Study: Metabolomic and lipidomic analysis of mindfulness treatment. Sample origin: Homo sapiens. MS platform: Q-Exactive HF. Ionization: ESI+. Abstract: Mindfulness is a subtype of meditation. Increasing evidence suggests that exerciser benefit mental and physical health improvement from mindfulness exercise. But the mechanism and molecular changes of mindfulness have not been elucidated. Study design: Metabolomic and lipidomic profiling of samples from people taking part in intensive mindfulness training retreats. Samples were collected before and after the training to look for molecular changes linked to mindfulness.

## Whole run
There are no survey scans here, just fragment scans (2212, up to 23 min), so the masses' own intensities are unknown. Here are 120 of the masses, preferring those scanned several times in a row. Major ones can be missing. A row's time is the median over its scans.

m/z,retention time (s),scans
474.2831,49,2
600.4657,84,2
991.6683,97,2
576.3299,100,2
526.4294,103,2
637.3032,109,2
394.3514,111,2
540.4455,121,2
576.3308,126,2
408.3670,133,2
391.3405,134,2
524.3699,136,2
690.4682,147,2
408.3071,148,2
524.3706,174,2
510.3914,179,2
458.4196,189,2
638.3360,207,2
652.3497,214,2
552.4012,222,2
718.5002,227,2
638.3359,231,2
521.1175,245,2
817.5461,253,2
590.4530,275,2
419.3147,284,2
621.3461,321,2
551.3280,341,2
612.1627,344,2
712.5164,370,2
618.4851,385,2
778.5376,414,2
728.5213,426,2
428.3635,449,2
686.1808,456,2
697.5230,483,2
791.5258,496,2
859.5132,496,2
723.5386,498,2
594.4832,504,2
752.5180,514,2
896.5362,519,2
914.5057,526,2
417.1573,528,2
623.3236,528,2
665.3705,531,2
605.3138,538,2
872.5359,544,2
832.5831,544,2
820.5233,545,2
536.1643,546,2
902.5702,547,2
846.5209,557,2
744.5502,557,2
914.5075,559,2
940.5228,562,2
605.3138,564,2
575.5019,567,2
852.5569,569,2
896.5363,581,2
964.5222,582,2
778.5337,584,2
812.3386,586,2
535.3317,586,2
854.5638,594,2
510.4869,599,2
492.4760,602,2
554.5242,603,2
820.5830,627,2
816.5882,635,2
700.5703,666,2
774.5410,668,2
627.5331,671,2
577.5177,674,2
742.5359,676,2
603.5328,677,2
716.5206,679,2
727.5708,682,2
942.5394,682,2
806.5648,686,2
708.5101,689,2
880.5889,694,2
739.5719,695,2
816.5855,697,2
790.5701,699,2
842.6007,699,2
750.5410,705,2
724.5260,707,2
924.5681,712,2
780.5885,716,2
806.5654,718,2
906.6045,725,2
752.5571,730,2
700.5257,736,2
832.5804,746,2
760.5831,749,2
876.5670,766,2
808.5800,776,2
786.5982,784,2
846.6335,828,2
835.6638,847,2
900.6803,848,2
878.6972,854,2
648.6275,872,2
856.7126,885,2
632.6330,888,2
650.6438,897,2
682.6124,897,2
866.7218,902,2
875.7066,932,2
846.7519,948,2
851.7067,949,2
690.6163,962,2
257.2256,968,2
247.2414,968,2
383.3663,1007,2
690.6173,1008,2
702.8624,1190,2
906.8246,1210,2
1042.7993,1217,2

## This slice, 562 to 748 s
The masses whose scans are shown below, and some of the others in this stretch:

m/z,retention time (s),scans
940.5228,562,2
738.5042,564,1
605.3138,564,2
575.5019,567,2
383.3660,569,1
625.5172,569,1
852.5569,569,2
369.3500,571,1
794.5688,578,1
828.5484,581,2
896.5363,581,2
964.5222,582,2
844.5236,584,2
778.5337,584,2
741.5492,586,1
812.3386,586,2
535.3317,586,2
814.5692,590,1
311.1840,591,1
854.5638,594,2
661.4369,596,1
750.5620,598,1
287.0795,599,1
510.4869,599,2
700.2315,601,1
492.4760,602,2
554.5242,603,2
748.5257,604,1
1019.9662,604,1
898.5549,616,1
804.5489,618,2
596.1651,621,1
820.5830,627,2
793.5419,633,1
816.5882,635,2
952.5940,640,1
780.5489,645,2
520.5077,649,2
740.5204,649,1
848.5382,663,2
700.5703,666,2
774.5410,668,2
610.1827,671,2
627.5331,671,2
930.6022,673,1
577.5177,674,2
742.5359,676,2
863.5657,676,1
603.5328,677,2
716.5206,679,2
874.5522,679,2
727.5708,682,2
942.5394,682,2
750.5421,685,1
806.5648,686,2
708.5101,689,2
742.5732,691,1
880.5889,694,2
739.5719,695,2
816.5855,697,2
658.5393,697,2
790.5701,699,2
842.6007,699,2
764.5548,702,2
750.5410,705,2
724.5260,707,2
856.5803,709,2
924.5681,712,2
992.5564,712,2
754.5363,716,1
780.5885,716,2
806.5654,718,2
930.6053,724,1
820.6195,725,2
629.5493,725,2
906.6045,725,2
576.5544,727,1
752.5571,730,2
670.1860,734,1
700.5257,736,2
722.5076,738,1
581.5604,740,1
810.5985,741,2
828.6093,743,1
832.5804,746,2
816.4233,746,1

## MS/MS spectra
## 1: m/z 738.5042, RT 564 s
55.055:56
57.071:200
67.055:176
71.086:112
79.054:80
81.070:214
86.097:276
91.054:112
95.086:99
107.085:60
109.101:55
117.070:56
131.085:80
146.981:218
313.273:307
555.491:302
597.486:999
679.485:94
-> The ion is C41H73NO8P+.
Assigned peaks:
55.055 C4H7+
57.071 C4H9+
67.055 C5H7+
71.086 C5H11+
79.054 C6H7+
81.070 C6H9+
86.097 C5H12N+
91.054 C7H7+
95.086 C7H11+
107.085 C8H11+
109.101 C8H13+
117.070 C9H9+
131.085 C10H11+
313.273 C19H37O3+
555.491 C34H68O3P+

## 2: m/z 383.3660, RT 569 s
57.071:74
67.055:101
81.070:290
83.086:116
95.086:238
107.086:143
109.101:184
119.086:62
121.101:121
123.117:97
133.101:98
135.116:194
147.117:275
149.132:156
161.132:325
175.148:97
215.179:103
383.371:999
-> Formula candidates: C28H47+, score 0.89. If C28H47+: assigned product ions: 215.179 C16H23+, 175.148 C13H19+, 161.132 C12H17+, 149.132 C11H17+, 147.117 C11H15+, 135.116 C10H15+, 133.101 C10H13+, 123.117 C9H15+, 121.101 C9H13+, 119.086 C9H11+, 109.101 C8H13+, 107.086 C8H11+, 95.086 C7H11+, 83.086 C6H11+, 81.070 C6H9+, 67.055 C5H7+, 57.071 C4H9+.

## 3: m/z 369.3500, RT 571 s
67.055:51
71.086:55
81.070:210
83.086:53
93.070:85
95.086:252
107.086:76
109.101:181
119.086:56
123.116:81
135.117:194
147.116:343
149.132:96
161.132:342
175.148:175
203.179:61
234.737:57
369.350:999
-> Low-mass fragments fit 161.132 C12H17+, 149.132 C11H17+, 135.117 C10H15+, 123.116 C9H15+, 119.086 C9H11+, 109.101 C8H13+, 107.086 C8H11+, 95.086 C7H11+, 93.070 C7H9+, 83.086 C6H11+, 81.070 C6H9+, 71.086 C5H11+, 67.055 C5H7+.

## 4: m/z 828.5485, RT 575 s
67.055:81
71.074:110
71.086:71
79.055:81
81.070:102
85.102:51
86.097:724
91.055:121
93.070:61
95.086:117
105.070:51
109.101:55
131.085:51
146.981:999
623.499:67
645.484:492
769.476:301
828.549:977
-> Ion C46H80NNaO8P+, likely [M+Na]+ of C46H80NO8P; structure open.
Assigned peaks:
67.055 C5H7+
71.086 C5H11+
79.055 C6H7+
81.070 C6H9+
85.102 C6H13+
86.097 C5H12N+
91.055 C7H7+
93.070 C7H9+
95.086 C7H11+
105.070 C8H9+
109.101 C8H13+
131.085 C10H11+
146.981 C2H5NaO4P+
769.476 C43H71NaO8P+ (loss of C3H9N)
828.549 precursor

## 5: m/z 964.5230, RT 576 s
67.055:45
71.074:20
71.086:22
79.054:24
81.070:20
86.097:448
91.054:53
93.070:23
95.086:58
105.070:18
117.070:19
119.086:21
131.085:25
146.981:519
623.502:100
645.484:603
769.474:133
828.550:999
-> Low-mass fragments fit 95.086 C7H11+, 91.054 C7H7+, 86.097 C5H12N+. Commonly read as 86.097 (leucine or isoleucine immonium), though other structures fit.

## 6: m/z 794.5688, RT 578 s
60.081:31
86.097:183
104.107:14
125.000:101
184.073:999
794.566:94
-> Best ion formula, uncertain: C45H81NO8P+.
Assigned peaks:
86.097 C5H12N+
125.000 C2H6O4P+
184.073 C5H15NO4P+
794.566 precursor

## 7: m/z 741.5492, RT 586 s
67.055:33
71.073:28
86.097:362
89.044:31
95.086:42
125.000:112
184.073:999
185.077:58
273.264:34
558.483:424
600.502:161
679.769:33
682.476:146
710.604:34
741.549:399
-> Best ion formula, uncertain: C39H79N2NaO7P+.
Assigned peaks:
86.097 C5H12N+
95.086 C7H11+
741.549 precursor

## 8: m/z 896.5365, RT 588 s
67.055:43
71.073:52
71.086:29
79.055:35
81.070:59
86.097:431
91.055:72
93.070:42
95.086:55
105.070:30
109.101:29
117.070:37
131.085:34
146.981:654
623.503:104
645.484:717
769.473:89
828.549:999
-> Low-mass fragments fit 95.086 C7H11+, 91.055 C7H7+, 86.097 C5H12N+, 81.070 C6H9+. Commonly read as 86.097 (leucine or isoleucine immonium), though other structures fit.

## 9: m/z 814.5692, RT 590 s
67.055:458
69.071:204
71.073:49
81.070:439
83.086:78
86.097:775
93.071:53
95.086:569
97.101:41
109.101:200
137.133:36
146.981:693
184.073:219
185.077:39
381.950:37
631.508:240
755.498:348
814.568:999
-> Probably PC O-38:6, C46H82NO7P, as [M+Na]+. Another ion of the same compound would help confirm this.
Assigned peaks:
67.055 C5H7+
69.071 C5H9+
81.070 C6H9+
83.086 C6H11+
86.097 C5H12N+
93.071 C7H9+
95.086 C7H11+
97.101 C7H13+
109.101 C8H13+
137.133 C10H17+
146.981 C2H5NaO4P+
755.498 C43H73NaO7P+ (loss of C3H9N)
814.568 precursor

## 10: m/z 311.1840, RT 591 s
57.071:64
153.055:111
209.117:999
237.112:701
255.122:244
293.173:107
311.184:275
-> Ion C17H27O5+, likely [M+H]+ of C17H26O5; structure open.
Assigned peaks:
57.071 C4H9+
153.055 C8H9O3+
209.117 C12H17O3+
237.112 C13H17O4+ (loss of C4H10O)
255.122 C13H19O5+ (loss of C4H8)
311.184 precursor

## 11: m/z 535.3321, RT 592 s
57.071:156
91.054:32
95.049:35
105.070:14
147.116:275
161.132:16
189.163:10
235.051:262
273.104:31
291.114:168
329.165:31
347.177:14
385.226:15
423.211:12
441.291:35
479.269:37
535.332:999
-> Best ion formula, uncertain: C34H48O3P+.
Chance of each structure for C34H47O3P [M+H]+:
bis(2,4-ditert-butylphenyl) phenyl phosphite, CC(C)(C)c1ccc(OP(Oc2ccccc2)Oc2ccc(C(C)(C)C)cc2C(C)(C)C)c(C(C)(C)C)c1 (19%)
something else (81%)
Assigned peaks:
57.071 C4H9+
91.054 C7H7+
105.070 C8H9+
147.116 C11H15+
161.132 C12H17+
235.051 C12H12O3P+
291.114 C16H20O3P+
347.177 C20H28O3P+
423.211 C26H32O3P+
479.269 C30H40O3P+ (loss of C4H8)
535.332 precursor

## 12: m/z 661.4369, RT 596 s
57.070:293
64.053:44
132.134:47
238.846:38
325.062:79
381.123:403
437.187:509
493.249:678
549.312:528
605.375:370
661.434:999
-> Formula candidates: C31H65O14+, score 0.22. Precursor loses C4H8 to 605.375. Low-mass fragments fit 57.070 C4H9+.

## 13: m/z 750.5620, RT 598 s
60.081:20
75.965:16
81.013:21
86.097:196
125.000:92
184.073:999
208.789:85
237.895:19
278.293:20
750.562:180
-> The ion is C40H81NO9P+.
Assigned peaks:
86.097 C5H12N+
125.000 C2H6O4P+
184.073 C5H15NO4P+
750.562 precursor

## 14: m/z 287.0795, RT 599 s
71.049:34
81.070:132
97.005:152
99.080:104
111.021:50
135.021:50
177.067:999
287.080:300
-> Tentatively CCC1(COP(C)(=O)OC)COP(C)(=O)OC1 or a related isomer (C9H20O6P2, [M+H]+).
Chance of each structure for C9H20O6P2 [M+H]+:
CCC1(COP(C)(=O)OC)COP(C)(=O)OC1 (48%)
something else (52%)
Assigned peaks:
81.070 C6H9+
97.005 CH6O3P+
99.080 C6H11O+
111.021 C2H8O3P+
135.021 C4H8O3P+
177.067 C7H14O3P+
287.080 precursor

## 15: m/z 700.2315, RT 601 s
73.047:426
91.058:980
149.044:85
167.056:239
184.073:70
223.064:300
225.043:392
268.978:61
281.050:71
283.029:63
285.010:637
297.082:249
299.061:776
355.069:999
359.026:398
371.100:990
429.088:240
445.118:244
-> Likely siloxane background ion.

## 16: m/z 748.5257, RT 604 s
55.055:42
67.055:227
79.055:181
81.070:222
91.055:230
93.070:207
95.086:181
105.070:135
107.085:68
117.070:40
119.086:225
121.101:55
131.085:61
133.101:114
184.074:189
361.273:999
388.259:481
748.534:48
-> The ion is C43H75NO7P+. Likely class: Glycerophospholipids.
Assigned peaks:
55.055 C4H7+
67.055 C5H7+
79.055 C6H7+
81.070 C6H9+
91.055 C7H7+
93.070 C7H9+
95.086 C7H11+
105.070 C8H9+
107.085 C8H11+
117.070 C9H9+
119.086 C9H11+
121.101 C9H13+
131.085 C10H11+
133.101 C10H13+
184.074 C5H15NO4P+
361.273 C23H37O3+
388.259 C24H36O4+•
748.534 precursor

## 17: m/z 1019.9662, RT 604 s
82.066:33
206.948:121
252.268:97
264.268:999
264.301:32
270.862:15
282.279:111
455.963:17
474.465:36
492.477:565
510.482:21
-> Best ion formula, uncertain: C64H127N2O6+.
Assigned peaks:
252.268 C17H34N+
264.268 C18H34N+
282.279 C18H36NO+
492.477 C32H62NO2+

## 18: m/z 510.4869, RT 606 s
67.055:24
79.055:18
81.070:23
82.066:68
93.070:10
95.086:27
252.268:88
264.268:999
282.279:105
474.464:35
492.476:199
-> Cer 18:1;O2/14:0, C32H63NO3, [M+H]+; ceramide by its class-specific fragments. Double-bond positions are not determined.
Assigned peaks:
82.066 C5H8N+
252.268 C17H34N+
264.268 C18H34N+
282.279 C18H36NO+
492.476 C32H62NO2+ (loss of H2O)

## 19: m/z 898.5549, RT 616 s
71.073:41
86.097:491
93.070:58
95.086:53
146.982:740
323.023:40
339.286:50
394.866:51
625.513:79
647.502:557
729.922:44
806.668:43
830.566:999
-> Low-mass fragments fit 95.086 C7H11+, 93.070 C7H9+, 86.097 C5H12N+. Commonly read as 86.097 (leucine or isoleucine immonium), though other structures fit.

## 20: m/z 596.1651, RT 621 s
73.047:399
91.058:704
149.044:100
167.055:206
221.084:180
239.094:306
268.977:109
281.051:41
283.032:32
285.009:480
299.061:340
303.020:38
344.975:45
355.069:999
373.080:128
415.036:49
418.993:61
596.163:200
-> Likely siloxane background ion.

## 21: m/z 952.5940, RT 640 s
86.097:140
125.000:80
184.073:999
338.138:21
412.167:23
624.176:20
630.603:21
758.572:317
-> Best ion formula, uncertain: C51H87NO13P+. Another ion of the same compound would help confirm this.
Assigned peaks:
86.097 C5H12N+
125.000 C2H6O4P+
184.073 C5H15NO4P+

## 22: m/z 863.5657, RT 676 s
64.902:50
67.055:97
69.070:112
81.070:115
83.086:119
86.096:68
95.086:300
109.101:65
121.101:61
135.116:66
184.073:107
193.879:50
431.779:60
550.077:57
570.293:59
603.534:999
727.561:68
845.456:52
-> A weak lead: PI 36:2, C45H83O13P, [M+H]+.
Assigned peaks:
67.055 C5H7+
69.070 C5H9+
81.070 C6H9+
83.086 C6H11+
95.086 C7H11+
109.101 C8H13+
121.101 C9H13+
135.116 C10H15+
603.534 C39H71O4+

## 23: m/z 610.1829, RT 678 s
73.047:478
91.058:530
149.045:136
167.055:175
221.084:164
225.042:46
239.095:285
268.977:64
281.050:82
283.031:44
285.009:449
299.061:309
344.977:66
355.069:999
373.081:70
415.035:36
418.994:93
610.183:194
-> Likely siloxane background ion.

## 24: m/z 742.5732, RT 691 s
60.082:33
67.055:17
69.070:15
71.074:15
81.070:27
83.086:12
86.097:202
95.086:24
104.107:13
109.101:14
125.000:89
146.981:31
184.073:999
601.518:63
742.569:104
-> Probably PC O-34:3, C42H80NO7P, as [M+H]+.
Assigned peaks:
86.097 C5H12N+
125.000 C2H6O4P+
184.073 C5H15NO4P+
601.518 C39H69O4+
742.569 precursor

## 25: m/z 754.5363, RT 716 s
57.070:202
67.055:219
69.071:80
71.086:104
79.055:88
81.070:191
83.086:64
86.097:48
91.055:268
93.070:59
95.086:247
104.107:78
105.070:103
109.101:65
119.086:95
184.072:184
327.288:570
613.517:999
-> The ion is C42H77NO8P+.

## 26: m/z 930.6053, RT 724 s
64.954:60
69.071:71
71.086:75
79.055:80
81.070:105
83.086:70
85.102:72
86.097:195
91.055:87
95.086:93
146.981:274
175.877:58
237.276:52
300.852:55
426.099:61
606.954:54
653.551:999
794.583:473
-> A weak lead: PI 38:3, C47H85O13P, [M+CH3CN+H]+. Another ion of the same compound would help confirm this.
Assigned peaks:
69.071 C5H9+
71.086 C5H11+
79.055 C6H7+
81.070 C6H9+
83.086 C6H11+
85.102 C6H13+
86.097 C5H12N+
91.055 C7H7+
95.086 C7H11+
794.583 C46H83O8P+•

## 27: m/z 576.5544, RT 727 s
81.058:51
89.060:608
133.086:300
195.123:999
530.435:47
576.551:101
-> Ion C34H74NO5+, likely [M+NH4]+ of C34H70O5; structure open.
Chance of each structure for C34H70O5 [M+NH4]+:
CCCCCCCCCCCCCCCCCCCCCCCCCCOCCOCCOCCOCCO (in silico) (17%)
CCCCCCCCCCCCCOCCOCCOCCOCCOCCCCCCCCCCCCC (7%)
something else (76%)
Assigned peaks:
195.123 C8H19O5+
576.551 precursor

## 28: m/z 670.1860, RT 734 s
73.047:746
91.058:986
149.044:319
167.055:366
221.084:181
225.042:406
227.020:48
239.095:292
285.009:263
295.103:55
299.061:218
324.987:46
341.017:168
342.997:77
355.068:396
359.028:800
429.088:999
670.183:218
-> Likely siloxane background ion.

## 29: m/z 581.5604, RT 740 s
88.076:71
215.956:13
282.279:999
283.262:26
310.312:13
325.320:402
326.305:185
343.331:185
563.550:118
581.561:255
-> Tentatively CCCCCCCCCCCCCCCC(=O)NCCN(CCO)C(=O)CCCCCCCCCCCCCCC or a related isomer (C36H72N2O3, [M+H]+).
Assigned peaks:
88.076 C4H10NO+
282.279 C18H36NO+
325.320 C20H41N2O+
326.305 C20H40NO2+
343.331 C20H43N2O2+
563.550 C36H71N2O2+ (loss of H2O)
581.561 precursor

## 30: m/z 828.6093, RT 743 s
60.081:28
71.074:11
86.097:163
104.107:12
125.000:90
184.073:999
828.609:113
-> Best ion formula, uncertain: C46H87NO9P+. Another ion of the same compound would help confirm this.
Assigned peaks:
86.097 C5H12N+
125.000 C2H6O4P+
184.073 C5H15NO4P+
828.609 precursor

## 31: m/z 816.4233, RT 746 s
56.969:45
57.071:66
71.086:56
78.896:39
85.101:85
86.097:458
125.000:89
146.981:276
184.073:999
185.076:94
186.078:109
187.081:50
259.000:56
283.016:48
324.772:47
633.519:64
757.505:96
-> Low-mass fragments fit 86.097 C5H12N+, 85.101 C6H13+, 71.086 C5H11+, 57.071 C4H9+.

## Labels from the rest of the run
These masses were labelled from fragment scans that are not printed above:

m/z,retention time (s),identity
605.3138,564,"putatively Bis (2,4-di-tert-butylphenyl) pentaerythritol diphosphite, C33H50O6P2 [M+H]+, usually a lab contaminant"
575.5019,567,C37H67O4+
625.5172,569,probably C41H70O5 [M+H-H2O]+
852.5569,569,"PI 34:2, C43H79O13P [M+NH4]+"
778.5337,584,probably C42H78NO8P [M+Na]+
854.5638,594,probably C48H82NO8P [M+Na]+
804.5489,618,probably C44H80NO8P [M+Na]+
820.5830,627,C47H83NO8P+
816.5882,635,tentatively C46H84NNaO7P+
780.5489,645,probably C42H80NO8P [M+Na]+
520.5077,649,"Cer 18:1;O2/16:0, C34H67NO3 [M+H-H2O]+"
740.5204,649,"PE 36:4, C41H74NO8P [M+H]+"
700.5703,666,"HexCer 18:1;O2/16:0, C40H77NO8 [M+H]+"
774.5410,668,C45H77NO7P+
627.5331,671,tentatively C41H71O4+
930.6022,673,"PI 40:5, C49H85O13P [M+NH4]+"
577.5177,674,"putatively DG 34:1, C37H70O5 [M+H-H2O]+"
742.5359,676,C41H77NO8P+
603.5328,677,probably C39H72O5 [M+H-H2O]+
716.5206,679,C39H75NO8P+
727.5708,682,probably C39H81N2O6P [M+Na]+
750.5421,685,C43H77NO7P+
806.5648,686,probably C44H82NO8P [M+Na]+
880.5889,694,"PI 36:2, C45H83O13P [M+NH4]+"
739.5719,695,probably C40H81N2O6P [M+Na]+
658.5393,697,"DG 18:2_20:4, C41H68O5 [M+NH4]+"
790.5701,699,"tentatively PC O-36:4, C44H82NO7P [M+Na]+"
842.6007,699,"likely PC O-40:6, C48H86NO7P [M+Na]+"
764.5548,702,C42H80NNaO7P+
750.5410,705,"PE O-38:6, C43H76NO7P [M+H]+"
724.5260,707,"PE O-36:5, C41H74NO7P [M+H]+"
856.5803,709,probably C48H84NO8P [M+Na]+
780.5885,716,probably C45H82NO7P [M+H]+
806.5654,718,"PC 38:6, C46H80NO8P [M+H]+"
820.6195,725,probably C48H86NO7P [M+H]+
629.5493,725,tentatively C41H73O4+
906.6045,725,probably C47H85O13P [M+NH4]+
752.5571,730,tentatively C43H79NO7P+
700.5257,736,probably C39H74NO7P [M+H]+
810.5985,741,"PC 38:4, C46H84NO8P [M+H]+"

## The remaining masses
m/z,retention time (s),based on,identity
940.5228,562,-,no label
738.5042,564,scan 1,C41H73NO8P+
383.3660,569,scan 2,no label
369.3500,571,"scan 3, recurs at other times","no label (perhaps background, or a peak's tail)"
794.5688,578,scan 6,tentatively C45H81NO8P+
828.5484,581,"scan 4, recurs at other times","probably C46H80NO8P [M+Na]+ (perhaps background, or a peak's tail)"
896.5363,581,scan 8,no label
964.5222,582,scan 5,no label
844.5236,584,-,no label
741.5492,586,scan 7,tentatively C39H79N2NaO7P+
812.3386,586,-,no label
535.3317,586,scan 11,tentatively C34H48O3P+
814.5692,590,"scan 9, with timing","likely PC O-38:6, C46H82NO7P [M+Na]+, though it may just be [M+H-H2O]+ of the molecule that gives 854.5638 (C48H82NO8P)"
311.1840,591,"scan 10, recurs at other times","probably C17H26O5 [M+H]+ (perhaps background, or a peak's tail)"
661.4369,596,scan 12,no label
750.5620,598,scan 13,C40H81NO9P+
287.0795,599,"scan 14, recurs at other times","tentatively CCC1(COP(C)(=O)OC)COP(C)(=O)OC1 or an isomer, C9H20O6P2 [M+H]+, usually a lab contaminant (perhaps background, or a peak's tail)"
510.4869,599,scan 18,"Cer 18:1;O2/14:0, C32H63NO3 [M+H]+"
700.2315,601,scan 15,probably a siloxane background ion
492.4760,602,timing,probably [M+H-H2O]+ of the molecule that gives 510.4869 (Cer 18:1;O2/14:0)
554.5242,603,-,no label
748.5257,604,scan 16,C43H75NO7P+
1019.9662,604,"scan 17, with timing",probably [2M+H]+ of the molecule that gives 510.4869 (Cer 18:1;O2/14:0)
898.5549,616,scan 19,no label
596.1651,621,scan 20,probably a siloxane background ion
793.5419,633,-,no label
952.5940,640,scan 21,tentatively C51H87NO13P+
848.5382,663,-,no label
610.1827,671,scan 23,probably a siloxane background ion
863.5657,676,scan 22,"tentatively PI 36:2, C45H83O13P [M+H]+"
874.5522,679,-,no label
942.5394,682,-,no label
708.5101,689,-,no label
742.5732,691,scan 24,"likely PC O-34:3, C42H80NO7P [M+H]+"
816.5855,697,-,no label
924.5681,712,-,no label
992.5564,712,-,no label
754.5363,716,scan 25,probably C42H77NO8P+
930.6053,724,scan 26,"tentatively PI 38:3, C47H85O13P [M+CH3CN+H]+"
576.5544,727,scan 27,probably C34H70O5 [M+NH4]+
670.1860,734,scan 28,probably a siloxane background ion
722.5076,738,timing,probably [M+Na]+ of the molecule that gives 700.5257 (C39H74NO7P)
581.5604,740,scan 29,"tentatively CCCCCCCCCCCCCCCC(=O)NCCN(CCO)C(=O)CCCCCCCCCCCCCCC or an isomer, C36H72N2O3 [M+H]+, usually a lab contaminant"
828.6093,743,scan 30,tentatively C46H87NO9P+
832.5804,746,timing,probably [M+Na]+ of the molecule that gives 810.5985 (PC 38:4)
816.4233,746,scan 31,no label

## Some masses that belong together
- At 599 s, 3 masses probably come from one molecule, Cer 18:1;O2/14:0 (C32H63NO3): 510.4869 [M+H]+, 492.4760 [M+H-H2O]+ and 1019.9662 [2M+H]+.
- At 736 s, 2 masses probably come from one molecule, C39H74NO7P: 700.5257 [M+H]+ and 722.5076 [M+Na]+.
- At 741 s, 2 masses probably come from one molecule, PC 38:4 (C46H84NO8P): 810.5985 [M+H]+ and 832.5804 [M+Na]+.